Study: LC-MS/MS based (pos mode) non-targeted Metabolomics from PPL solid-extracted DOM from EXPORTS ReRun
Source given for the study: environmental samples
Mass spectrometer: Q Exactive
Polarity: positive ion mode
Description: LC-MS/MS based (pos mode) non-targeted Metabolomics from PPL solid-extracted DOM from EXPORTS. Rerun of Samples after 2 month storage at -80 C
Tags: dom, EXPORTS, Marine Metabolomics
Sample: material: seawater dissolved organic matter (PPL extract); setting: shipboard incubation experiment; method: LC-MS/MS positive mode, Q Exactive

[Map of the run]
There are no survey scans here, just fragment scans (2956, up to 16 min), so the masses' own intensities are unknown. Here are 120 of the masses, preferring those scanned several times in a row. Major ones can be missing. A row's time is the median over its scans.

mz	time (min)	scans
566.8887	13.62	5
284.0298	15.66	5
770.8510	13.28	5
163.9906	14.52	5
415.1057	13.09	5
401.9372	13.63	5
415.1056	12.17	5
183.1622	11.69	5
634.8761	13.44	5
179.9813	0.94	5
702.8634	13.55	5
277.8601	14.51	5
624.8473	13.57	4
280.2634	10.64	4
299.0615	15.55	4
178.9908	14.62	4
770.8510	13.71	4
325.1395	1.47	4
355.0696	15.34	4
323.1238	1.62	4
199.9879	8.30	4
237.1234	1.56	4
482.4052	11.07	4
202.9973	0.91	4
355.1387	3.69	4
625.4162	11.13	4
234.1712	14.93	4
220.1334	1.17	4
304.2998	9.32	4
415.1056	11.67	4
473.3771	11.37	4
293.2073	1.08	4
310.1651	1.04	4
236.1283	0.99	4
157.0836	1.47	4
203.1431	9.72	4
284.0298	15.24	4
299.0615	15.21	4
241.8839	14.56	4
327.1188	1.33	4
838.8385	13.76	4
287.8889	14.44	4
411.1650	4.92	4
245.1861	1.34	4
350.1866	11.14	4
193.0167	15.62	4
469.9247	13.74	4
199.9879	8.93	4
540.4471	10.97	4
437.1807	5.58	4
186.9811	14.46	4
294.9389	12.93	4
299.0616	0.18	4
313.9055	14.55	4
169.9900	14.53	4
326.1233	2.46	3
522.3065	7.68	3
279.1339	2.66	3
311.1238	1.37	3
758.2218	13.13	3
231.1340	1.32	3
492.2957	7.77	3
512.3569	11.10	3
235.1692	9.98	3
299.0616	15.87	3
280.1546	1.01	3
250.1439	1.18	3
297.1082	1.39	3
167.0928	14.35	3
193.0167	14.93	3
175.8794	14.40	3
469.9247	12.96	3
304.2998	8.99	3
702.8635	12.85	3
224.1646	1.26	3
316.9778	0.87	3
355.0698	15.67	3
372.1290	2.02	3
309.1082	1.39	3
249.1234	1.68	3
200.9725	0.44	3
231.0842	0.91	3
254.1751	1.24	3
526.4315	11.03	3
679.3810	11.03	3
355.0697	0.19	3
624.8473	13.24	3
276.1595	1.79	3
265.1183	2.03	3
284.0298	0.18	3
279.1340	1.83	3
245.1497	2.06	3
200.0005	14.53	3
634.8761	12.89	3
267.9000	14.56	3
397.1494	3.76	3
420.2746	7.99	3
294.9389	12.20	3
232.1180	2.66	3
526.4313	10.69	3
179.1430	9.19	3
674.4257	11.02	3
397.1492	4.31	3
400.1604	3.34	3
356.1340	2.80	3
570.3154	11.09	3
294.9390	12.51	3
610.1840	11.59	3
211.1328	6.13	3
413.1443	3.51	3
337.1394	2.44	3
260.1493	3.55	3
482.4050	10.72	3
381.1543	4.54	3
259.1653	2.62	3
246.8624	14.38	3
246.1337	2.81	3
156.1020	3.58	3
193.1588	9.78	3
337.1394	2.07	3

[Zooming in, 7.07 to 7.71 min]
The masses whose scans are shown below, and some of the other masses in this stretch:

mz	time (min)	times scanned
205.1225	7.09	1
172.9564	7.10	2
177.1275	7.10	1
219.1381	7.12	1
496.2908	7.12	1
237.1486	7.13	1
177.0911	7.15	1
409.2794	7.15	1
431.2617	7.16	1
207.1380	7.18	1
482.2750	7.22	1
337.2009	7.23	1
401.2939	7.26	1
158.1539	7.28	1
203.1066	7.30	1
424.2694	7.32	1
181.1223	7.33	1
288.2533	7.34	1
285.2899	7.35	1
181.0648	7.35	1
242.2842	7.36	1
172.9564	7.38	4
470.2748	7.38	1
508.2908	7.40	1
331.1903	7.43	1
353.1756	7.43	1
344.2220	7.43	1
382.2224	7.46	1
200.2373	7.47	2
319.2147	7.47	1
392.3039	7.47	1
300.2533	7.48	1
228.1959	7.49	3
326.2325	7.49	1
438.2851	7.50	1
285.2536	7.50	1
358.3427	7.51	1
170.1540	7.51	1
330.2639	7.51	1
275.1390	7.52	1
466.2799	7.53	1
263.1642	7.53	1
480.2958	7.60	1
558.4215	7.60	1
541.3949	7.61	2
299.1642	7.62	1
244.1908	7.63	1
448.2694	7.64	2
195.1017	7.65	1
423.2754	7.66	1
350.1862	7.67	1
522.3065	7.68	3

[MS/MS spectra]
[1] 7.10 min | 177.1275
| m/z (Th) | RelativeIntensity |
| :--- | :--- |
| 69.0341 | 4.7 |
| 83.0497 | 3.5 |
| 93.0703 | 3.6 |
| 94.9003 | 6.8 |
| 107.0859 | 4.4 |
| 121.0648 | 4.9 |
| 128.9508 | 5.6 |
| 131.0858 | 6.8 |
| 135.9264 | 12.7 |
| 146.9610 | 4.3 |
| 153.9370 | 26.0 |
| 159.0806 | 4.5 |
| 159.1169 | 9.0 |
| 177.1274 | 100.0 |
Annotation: Likely formula C12H16O ([M+H]+, ion C12H17O+).

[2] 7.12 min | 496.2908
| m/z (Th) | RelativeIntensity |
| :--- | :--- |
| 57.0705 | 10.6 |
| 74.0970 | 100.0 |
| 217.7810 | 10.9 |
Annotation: Formula candidates: C26H42NO8+ 0.50. Small ions: 74.0970 C4H12N+, 57.0705 C4H9+.

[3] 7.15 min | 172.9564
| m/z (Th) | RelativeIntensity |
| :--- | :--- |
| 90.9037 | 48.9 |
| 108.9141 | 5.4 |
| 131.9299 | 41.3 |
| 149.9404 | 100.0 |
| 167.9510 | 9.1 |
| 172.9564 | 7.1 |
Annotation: Likely inorganic or metal-containing ion. Estimated probability 0.80.

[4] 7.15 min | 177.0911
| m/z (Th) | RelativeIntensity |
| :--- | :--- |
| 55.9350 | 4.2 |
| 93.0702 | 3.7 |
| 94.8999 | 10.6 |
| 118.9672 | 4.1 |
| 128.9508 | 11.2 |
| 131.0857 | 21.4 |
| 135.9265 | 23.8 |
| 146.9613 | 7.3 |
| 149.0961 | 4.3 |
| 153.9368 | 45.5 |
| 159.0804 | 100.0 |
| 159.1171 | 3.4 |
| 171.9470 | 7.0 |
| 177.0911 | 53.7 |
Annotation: Likely formula C11H12O2 ([M+H]+, ion C11H13O2+). Estimated probability 0.85.
Assigned peaks: 177.0911 precursor; 159.0804 C11H11O+ loss of H2O; 149.0961 C10H13O+ loss of CO; 131.0857 C10H11+ loss of CH2O2

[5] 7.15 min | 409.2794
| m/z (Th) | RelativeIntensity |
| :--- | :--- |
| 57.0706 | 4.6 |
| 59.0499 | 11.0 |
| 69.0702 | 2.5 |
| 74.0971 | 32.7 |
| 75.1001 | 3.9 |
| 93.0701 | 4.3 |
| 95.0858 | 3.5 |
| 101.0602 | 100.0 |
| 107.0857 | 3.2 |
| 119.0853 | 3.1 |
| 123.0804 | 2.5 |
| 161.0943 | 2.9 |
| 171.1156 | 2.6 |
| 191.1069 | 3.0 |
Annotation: Best ion formula, uncertain: C20H41O8+. Estimated probability 0.73.
Assigned peaks: 101.0602 C5H9O2+; 93.0701 C7H9+; 59.0499 C3H7O+; 57.0706 C4H9+

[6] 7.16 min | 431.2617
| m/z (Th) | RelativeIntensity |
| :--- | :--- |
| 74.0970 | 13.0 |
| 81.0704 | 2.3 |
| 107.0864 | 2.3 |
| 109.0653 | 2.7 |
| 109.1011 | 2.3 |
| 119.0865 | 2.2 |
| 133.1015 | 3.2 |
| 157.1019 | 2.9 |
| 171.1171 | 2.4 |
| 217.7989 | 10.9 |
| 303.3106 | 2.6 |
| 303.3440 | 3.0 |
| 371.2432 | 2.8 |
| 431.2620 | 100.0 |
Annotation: Best ion formula, uncertain: C20H40NaO8+. Another ion of the same compound would help confirm this.

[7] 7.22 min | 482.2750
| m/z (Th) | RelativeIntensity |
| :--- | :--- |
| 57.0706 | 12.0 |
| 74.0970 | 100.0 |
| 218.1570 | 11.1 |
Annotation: Small ions: 74.0970 C4H12N+, 57.0706 C4H9+.

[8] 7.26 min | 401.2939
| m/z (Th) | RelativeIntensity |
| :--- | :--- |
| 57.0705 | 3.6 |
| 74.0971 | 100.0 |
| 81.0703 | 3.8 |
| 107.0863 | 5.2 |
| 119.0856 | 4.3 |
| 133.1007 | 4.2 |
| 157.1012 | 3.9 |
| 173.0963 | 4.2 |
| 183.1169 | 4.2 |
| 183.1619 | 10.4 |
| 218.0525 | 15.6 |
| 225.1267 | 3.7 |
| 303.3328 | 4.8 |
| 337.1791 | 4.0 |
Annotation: Small ions: 107.0863 C8H11+, 74.0971 C4H12N+.

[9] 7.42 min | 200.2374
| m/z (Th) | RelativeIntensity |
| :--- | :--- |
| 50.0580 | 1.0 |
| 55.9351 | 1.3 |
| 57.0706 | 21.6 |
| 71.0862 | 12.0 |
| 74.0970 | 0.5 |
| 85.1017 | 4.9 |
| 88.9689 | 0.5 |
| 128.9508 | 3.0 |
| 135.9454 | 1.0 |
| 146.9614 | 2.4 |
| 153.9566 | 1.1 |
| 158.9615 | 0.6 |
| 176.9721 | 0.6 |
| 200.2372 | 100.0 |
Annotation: Composition C13H30N+; not identified further. Estimated probability 1.00. Class: Organonitrogen compounds.
Assigned peaks: 200.2372 precursor; 85.1017 C6H13+ loss of C7H17N; 71.0862 C5H11+ loss of C8H19N; 57.0706 C4H9+ loss of C9H21N

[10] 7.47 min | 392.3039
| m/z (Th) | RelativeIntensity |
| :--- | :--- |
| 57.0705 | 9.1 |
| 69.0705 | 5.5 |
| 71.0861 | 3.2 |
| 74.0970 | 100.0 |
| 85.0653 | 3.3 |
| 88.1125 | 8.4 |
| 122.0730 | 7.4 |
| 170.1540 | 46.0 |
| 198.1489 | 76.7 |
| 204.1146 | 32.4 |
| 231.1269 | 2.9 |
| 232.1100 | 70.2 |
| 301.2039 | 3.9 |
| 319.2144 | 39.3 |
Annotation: Small ions: 88.1125 C5H14N+, 74.0970 C4H12N+, 69.0705 C5H9+, 57.0705 C4H9+.

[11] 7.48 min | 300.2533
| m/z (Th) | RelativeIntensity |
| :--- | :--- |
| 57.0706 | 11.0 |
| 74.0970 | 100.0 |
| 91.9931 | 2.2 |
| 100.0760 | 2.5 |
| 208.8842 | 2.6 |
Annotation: Likely formula C17H33NO3 ([M+H]+, ion C17H34NO3+). Estimated probability 0.76.
Structure candidates for C17H33NO3 [M+H]+, most likely first: CCC(CC)N(CC(C)C)C(=O)CC(CC)(CC)C(=O)O 7%; CCC(CC)N(CC(C)C)C(=O)CC(C)(C(=O)O)C(C)C 3%; none of these 90%
Assigned peaks: 74.0970 C4H12N+; 57.0706 C4H9+

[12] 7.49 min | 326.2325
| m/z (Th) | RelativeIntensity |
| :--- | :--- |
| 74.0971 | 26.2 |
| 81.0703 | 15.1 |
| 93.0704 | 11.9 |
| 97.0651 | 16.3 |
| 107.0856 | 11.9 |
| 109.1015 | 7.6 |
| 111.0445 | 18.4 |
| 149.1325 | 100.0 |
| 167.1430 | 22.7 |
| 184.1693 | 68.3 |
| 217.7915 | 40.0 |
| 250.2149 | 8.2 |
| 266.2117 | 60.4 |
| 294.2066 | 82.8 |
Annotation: Composition C18H32NO4+; not identified further. Estimated probability 1.00.
Assigned peaks: 294.2066 C17H28NO3+ loss of CH4O; 266.2117 C16H28NO2+ loss of C2H4O2; 184.1693 C11H22NO+ loss of C7H10O3; 167.1430 C11H19O+ loss of C7H13NO3; 149.1325 C11H17+ loss of C7H15NO4; 111.0445 C6H7O2+; 109.1015 C8H13+; 107.0856 C8H11+; 97.0651 C6H9O+; 93.0704 C7H9+; 81.0703 C6H9+; 74.0971 C4H12N+

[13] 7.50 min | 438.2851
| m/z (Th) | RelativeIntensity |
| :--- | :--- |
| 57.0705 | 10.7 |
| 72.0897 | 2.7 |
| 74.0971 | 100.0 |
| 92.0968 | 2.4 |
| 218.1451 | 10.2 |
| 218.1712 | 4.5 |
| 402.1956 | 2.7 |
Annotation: Best ion formula, uncertain: C24H40NO6+. Estimated probability 0.57.
Assigned peaks: 74.0971 C4H12N+; 57.0705 C4H9+

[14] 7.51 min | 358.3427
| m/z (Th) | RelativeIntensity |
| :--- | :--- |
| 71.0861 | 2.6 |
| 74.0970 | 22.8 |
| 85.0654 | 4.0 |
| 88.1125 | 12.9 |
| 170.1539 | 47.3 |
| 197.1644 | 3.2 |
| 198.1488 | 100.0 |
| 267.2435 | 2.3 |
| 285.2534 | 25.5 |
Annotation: Formula candidates: C20H44N3O2+ 0.51. The first would be C20H43N3O2 as [M+H]+. Assuming C20H44N3O2+: fragment formulas: 285.2534 C16H33N2O2+, 170.1539 C10H20NO+, 88.1125 C5H14N+, 74.0970 C4H12N+.

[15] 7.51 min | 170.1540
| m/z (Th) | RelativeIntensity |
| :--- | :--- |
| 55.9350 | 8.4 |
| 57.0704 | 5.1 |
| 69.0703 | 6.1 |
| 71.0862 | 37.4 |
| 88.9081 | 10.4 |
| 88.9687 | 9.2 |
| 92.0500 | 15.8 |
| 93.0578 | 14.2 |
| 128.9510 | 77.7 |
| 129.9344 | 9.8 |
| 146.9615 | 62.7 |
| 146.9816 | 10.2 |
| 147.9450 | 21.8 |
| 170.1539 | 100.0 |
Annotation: Best ion formula, uncertain: C10H20NO+.

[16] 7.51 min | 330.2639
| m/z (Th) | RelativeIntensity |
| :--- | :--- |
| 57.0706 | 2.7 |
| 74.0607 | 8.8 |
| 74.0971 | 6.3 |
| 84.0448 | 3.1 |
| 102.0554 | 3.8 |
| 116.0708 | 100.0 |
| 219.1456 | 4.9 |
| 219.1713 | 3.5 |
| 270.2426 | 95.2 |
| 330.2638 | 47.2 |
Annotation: Composition C18H36NO4+; not identified further. Estimated probability 1.00.
Structure candidates for C18H35NO4 [M+H]+, most likely first: 3-[2-carboxyethyl(dodecyl)amino]propanoic acid, CCCCCCCCCCCCN(CCC(=O)O)CCC(=O)O 7%; CCCCCCCCCCCCNC(C(=O)O)C(C)OC(C)=O 5%; none of these 88%
Assigned peaks: 330.2638 precursor; 270.2426 C16H32NO2+ loss of C2H4O2; 116.0708 C5H10NO2+; 74.0971 C4H12N+; 74.0607 C3H8NO+

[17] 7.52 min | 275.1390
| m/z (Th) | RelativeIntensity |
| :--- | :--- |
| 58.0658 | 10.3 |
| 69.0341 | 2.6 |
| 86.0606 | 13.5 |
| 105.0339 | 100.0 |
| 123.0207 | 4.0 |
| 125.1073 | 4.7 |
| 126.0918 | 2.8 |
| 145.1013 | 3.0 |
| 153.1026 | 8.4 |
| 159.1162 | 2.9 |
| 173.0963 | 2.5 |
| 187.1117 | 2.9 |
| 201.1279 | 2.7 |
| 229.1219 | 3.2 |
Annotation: Best ion formula, uncertain: C15H19N2O3+. Another ion of the same compound would help confirm this. Estimated probability 0.83.
Assigned peaks: 153.1026 C8H13N2O+ loss of C7H6O2; 125.1073 C7H13N2+ loss of C8H6O3; 105.0339 C7H5O+ loss of C8H14N2O2; 86.0606 C4H8NO+ loss of C11H11NO2; 58.0658 C3H8N+

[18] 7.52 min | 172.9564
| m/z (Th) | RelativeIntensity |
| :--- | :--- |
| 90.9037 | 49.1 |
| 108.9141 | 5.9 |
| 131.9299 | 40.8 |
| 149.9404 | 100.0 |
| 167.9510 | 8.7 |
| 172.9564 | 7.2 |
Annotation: Likely inorganic or metal-containing ion. Estimated probability 0.80.

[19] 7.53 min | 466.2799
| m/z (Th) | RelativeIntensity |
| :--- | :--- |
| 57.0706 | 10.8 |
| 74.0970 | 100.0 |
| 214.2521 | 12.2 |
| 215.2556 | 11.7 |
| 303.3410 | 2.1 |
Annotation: Formula candidates: C25H40NO7+ 0.56. Assuming C25H40NO7+: fragment formulas: 74.0970 C4H12N+, 57.0706 C4H9+.

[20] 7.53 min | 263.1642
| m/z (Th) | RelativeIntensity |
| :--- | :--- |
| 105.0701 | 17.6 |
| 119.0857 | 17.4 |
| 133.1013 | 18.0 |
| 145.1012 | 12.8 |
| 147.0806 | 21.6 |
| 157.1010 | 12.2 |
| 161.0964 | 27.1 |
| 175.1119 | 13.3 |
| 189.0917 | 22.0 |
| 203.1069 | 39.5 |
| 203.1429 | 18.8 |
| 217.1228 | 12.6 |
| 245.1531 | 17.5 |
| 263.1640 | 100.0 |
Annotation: Composition C16H23O3+; not identified further. Estimated probability 1.00.
Assigned peaks: 263.1640 precursor; 217.1228 C14H17O2+ loss of C2H6O; 203.1429 C14H19O+ loss of C2H4O2; 203.1069 C13H15O2+ loss of C3H8O; 189.0917 C12H13O2+ loss of C4H10O; 175.1119 C12H15O+ loss of C4H8O2; 161.0964 C11H13O+ loss of C5H10O2; 157.1010 C12H13+ loss of C4H10O3; 147.0806 C10H11O+ loss of C6H12O2; 145.1012 C11H13+ loss of C5H10O3; 133.1013 C10H13+ loss of C6H10O3; 119.0857 C9H11+ loss of C7H12O3; 105.0701 C8H9+ loss of C8H14O3

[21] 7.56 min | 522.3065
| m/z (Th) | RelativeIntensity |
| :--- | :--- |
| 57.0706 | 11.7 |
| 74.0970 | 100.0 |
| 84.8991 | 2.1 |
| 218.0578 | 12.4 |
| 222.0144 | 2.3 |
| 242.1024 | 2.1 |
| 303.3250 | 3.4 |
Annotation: Best ion formula, uncertain: C28H44NO8+. Estimated probability 0.53.
Assigned peaks: 218.0578 C12H10O4+•; 74.0970 C4H12N+; 57.0706 C4H9+

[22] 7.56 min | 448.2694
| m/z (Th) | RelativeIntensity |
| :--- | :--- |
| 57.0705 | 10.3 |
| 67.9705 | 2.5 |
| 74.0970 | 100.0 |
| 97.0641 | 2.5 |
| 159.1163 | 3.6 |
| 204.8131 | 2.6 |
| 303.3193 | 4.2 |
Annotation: Formula candidates: C25H38NO6+ 0.45. Small ions: 74.0970 C4H12N+, 57.0705 C4H9+.

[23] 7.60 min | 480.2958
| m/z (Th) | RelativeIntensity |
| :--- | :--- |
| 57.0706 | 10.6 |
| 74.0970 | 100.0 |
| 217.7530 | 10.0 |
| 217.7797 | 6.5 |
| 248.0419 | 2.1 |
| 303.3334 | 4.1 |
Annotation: Best ion formula, uncertain: C26H42NO7+. Another ion of the same compound would help confirm this. Estimated probability 0.71.
Assigned peaks: 74.0970 C4H12N+; 57.0706 C4H9+

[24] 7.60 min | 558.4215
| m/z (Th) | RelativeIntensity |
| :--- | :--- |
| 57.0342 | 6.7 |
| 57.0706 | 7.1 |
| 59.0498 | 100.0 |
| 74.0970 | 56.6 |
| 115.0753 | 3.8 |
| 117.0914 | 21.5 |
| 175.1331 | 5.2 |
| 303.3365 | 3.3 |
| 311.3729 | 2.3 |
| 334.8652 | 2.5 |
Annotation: Composition C27H60NO10+; not identified further. Estimated probability 0.97.
Assigned peaks: 175.1331 C9H19O3+; 117.0914 C6H13O2+; 59.0498 C3H7O+; 57.0706 C4H9+; 57.0342 C3H5O+

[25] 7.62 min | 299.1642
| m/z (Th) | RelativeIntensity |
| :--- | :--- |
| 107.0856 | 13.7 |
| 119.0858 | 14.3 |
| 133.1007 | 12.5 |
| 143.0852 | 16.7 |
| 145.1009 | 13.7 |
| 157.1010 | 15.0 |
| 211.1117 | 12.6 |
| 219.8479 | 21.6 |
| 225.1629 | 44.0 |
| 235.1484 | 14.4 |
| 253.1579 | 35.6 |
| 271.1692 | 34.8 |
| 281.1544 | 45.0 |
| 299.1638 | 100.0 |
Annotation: Composition C19H23O3+; not identified further. Estimated probability 1.00.
Assigned peaks: 299.1638 precursor; 281.1544 C19H21O2+ loss of H2O; 271.1692 C18H23O2+ loss of CO; 235.1484 C18H19+ loss of CH2O2 + H2O; 211.1117 C15H15O+ loss of C4H8O2; 157.1010 C12H13+ loss of C7H10O3; 145.1009 C11H13+ loss of C8H10O3; 143.0852 C11H11+ loss of C8H12O3; 133.1007 C10H13+ loss of C9H10O3; 119.0858 C9H11+ loss of C10H12O3; 107.0856 C8H11+ loss of C11H12O3

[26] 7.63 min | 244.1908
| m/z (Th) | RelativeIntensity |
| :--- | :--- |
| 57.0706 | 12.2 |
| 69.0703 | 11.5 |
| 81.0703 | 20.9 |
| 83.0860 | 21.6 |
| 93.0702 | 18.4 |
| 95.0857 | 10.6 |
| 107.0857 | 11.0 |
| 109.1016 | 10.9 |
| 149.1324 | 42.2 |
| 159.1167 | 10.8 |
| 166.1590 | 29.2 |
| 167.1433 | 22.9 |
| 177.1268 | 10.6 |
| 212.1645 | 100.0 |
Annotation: Likely formula C13H25NO3 ([M+H]+, ion C13H26NO3+). Estimated probability 0.96.
Assigned peaks: 212.1645 C12H22NO2+ loss of CH4O; 167.1433 C11H19O+ loss of C2H7NO2; 166.1590 C11H20N+ loss of C2H6O3; 159.1167 C12H15+; 149.1324 C11H17+; 109.1016 C8H13+ loss of C5H13NO3; 107.0857 C8H11+; 95.0857 C7H11+ loss of C6H15NO3; 93.0702 C7H9+; 83.0860 C6H11+ loss of C7H15NO3; 81.0703 C6H9+ loss of C7H17NO3; 69.0703 C5H9+ loss of C8H17NO3; 57.0706 C4H9+ loss of C9H17NO3

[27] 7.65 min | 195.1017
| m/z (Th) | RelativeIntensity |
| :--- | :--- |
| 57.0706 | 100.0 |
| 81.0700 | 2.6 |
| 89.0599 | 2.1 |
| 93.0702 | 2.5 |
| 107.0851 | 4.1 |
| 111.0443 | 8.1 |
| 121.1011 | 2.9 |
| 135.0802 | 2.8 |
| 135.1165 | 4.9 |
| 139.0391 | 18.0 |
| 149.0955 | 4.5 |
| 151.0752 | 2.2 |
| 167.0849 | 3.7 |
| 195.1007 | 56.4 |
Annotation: Composition C11H15O3+; not identified further. Estimated probability 1.00.
Assigned peaks: 195.1007 precursor; 139.0391 C7H7O3+ loss of C4H8; 111.0443 C6H7O2+ loss of C5H8O; 107.0851 C8H11+ loss of C3H4O3; 57.0706 C4H9+ loss of C7H6O3

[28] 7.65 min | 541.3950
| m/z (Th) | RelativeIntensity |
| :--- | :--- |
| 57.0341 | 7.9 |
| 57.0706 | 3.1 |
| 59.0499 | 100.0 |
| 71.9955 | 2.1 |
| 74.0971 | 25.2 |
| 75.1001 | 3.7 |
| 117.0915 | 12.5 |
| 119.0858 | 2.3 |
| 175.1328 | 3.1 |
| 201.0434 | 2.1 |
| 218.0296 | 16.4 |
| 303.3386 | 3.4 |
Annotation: [M+H]+ of C27H56O10, probably PPG (9), CC(O)COC(C)COC(C)COC(C)COC(C)COC(C)COC(C)COC(C)COC(C)CO. Estimated probability 0.71. Class: Organooxygen compounds.
Structure candidates for C27H56O10 [M+H]+, most likely first: PPG (9), CC(O)COC(C)COC(C)COC(C)COC(C)COC(C)COC(C)COC(C)COC(C)CO 71%; none of these 29%
Assigned peaks: 117.0915 C6H13O2+; 59.0499 C3H7O+; 57.0341 C3H5O+

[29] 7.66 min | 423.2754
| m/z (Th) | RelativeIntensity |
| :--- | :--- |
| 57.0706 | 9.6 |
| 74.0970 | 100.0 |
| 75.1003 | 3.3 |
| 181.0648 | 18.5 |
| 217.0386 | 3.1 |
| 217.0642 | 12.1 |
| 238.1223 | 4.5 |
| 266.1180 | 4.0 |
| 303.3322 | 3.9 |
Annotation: Formula candidates: C25H35N4O2+ 0.83. The first would be C25H34N4O2 as [M+H]+. Assuming C25H35N4O2+: fragment formulas: 266.1180 C17H16NO2+, 181.0648 C13H9O+, 74.0970 C4H12N+, 57.0706 C4H9+.

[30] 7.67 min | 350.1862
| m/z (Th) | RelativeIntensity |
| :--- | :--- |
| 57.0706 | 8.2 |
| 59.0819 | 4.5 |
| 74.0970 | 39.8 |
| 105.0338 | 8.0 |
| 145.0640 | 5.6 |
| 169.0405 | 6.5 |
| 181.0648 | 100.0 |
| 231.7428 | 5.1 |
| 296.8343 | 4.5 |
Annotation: Best ion formula, uncertain: C21H24N3O2+. Estimated probability 0.57.
Assigned peaks: 181.0648 C13H9O+ loss of C8H15N3O; 105.0338 C7H5O+; 74.0970 C4H12N+; 57.0706 C4H9+

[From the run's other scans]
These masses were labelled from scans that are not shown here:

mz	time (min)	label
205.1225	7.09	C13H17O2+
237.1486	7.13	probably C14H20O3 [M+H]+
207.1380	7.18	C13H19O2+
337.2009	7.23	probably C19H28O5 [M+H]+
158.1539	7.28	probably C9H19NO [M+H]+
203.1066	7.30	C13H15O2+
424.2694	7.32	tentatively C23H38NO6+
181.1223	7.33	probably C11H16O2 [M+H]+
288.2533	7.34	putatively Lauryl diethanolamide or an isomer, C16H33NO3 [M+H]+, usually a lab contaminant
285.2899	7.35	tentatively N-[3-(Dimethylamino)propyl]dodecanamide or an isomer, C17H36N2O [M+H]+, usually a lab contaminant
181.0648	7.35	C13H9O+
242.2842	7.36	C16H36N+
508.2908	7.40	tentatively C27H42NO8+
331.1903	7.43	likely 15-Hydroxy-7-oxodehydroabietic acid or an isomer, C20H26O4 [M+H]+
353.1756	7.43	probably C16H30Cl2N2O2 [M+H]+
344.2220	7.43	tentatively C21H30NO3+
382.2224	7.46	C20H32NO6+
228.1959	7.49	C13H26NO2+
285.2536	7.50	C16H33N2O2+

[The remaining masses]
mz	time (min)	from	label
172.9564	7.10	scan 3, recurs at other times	probably an inorganic or metal-containing ion (perhaps background, or a peak's tail)
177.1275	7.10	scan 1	probably C12H16O [M+H]+
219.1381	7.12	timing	probably [M+H-H2O]+ of the molecule that gives 237.1486 (C14H20O3)
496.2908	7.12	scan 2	unassigned
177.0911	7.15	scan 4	probably C11H12O2 [M+H]+
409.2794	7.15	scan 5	tentatively C20H41O8+
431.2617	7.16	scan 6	tentatively C20H40NaO8+
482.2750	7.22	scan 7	unassigned
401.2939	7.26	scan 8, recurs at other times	unassigned (perhaps background, or a peak's tail)
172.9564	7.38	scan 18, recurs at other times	probably an inorganic or metal-containing ion (perhaps background, or a peak's tail)
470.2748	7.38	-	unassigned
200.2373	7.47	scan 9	C13H30N+
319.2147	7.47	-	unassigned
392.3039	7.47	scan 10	unassigned
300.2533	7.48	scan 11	probably C17H33NO3 [M+H]+
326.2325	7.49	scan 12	C18H32NO4+
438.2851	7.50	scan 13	tentatively C24H40NO6+
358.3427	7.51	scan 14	unassigned
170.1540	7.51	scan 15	tentatively C10H20NO+
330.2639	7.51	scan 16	C18H36NO4+
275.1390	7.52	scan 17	tentatively C15H19N2O3+
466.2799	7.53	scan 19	unassigned
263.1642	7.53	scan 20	C16H23O3+
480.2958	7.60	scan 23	tentatively C26H42NO7+
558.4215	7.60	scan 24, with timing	probably [M+NH4]+ of the molecule that gives 541.3949 (likely PPG (9)), usually a lab contaminant
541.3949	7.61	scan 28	likely PPG (9), C27H56O10 [M+H]+, usually a lab contaminant
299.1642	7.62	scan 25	C19H23O3+
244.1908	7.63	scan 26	probably C13H25NO3 [M+H]+
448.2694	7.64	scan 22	unassigned
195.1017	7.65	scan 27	C11H15O3+
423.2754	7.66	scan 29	unassigned
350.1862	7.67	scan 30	tentatively C21H24N3O2+
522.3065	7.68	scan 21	tentatively C28H44NO8+

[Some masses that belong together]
- At 7.13 min, 2 masses probably come from one molecule, C14H20O3: 237.1486 [M+H]+ and 219.1381 [M+H-H2O]+.
- At 7.61 min, 2 masses probably come from one molecule, likely PPG (9) (C27H56O10), usually a lab contaminant: 541.3949 [M+H]+ and 558.4215 [M+NH4]+.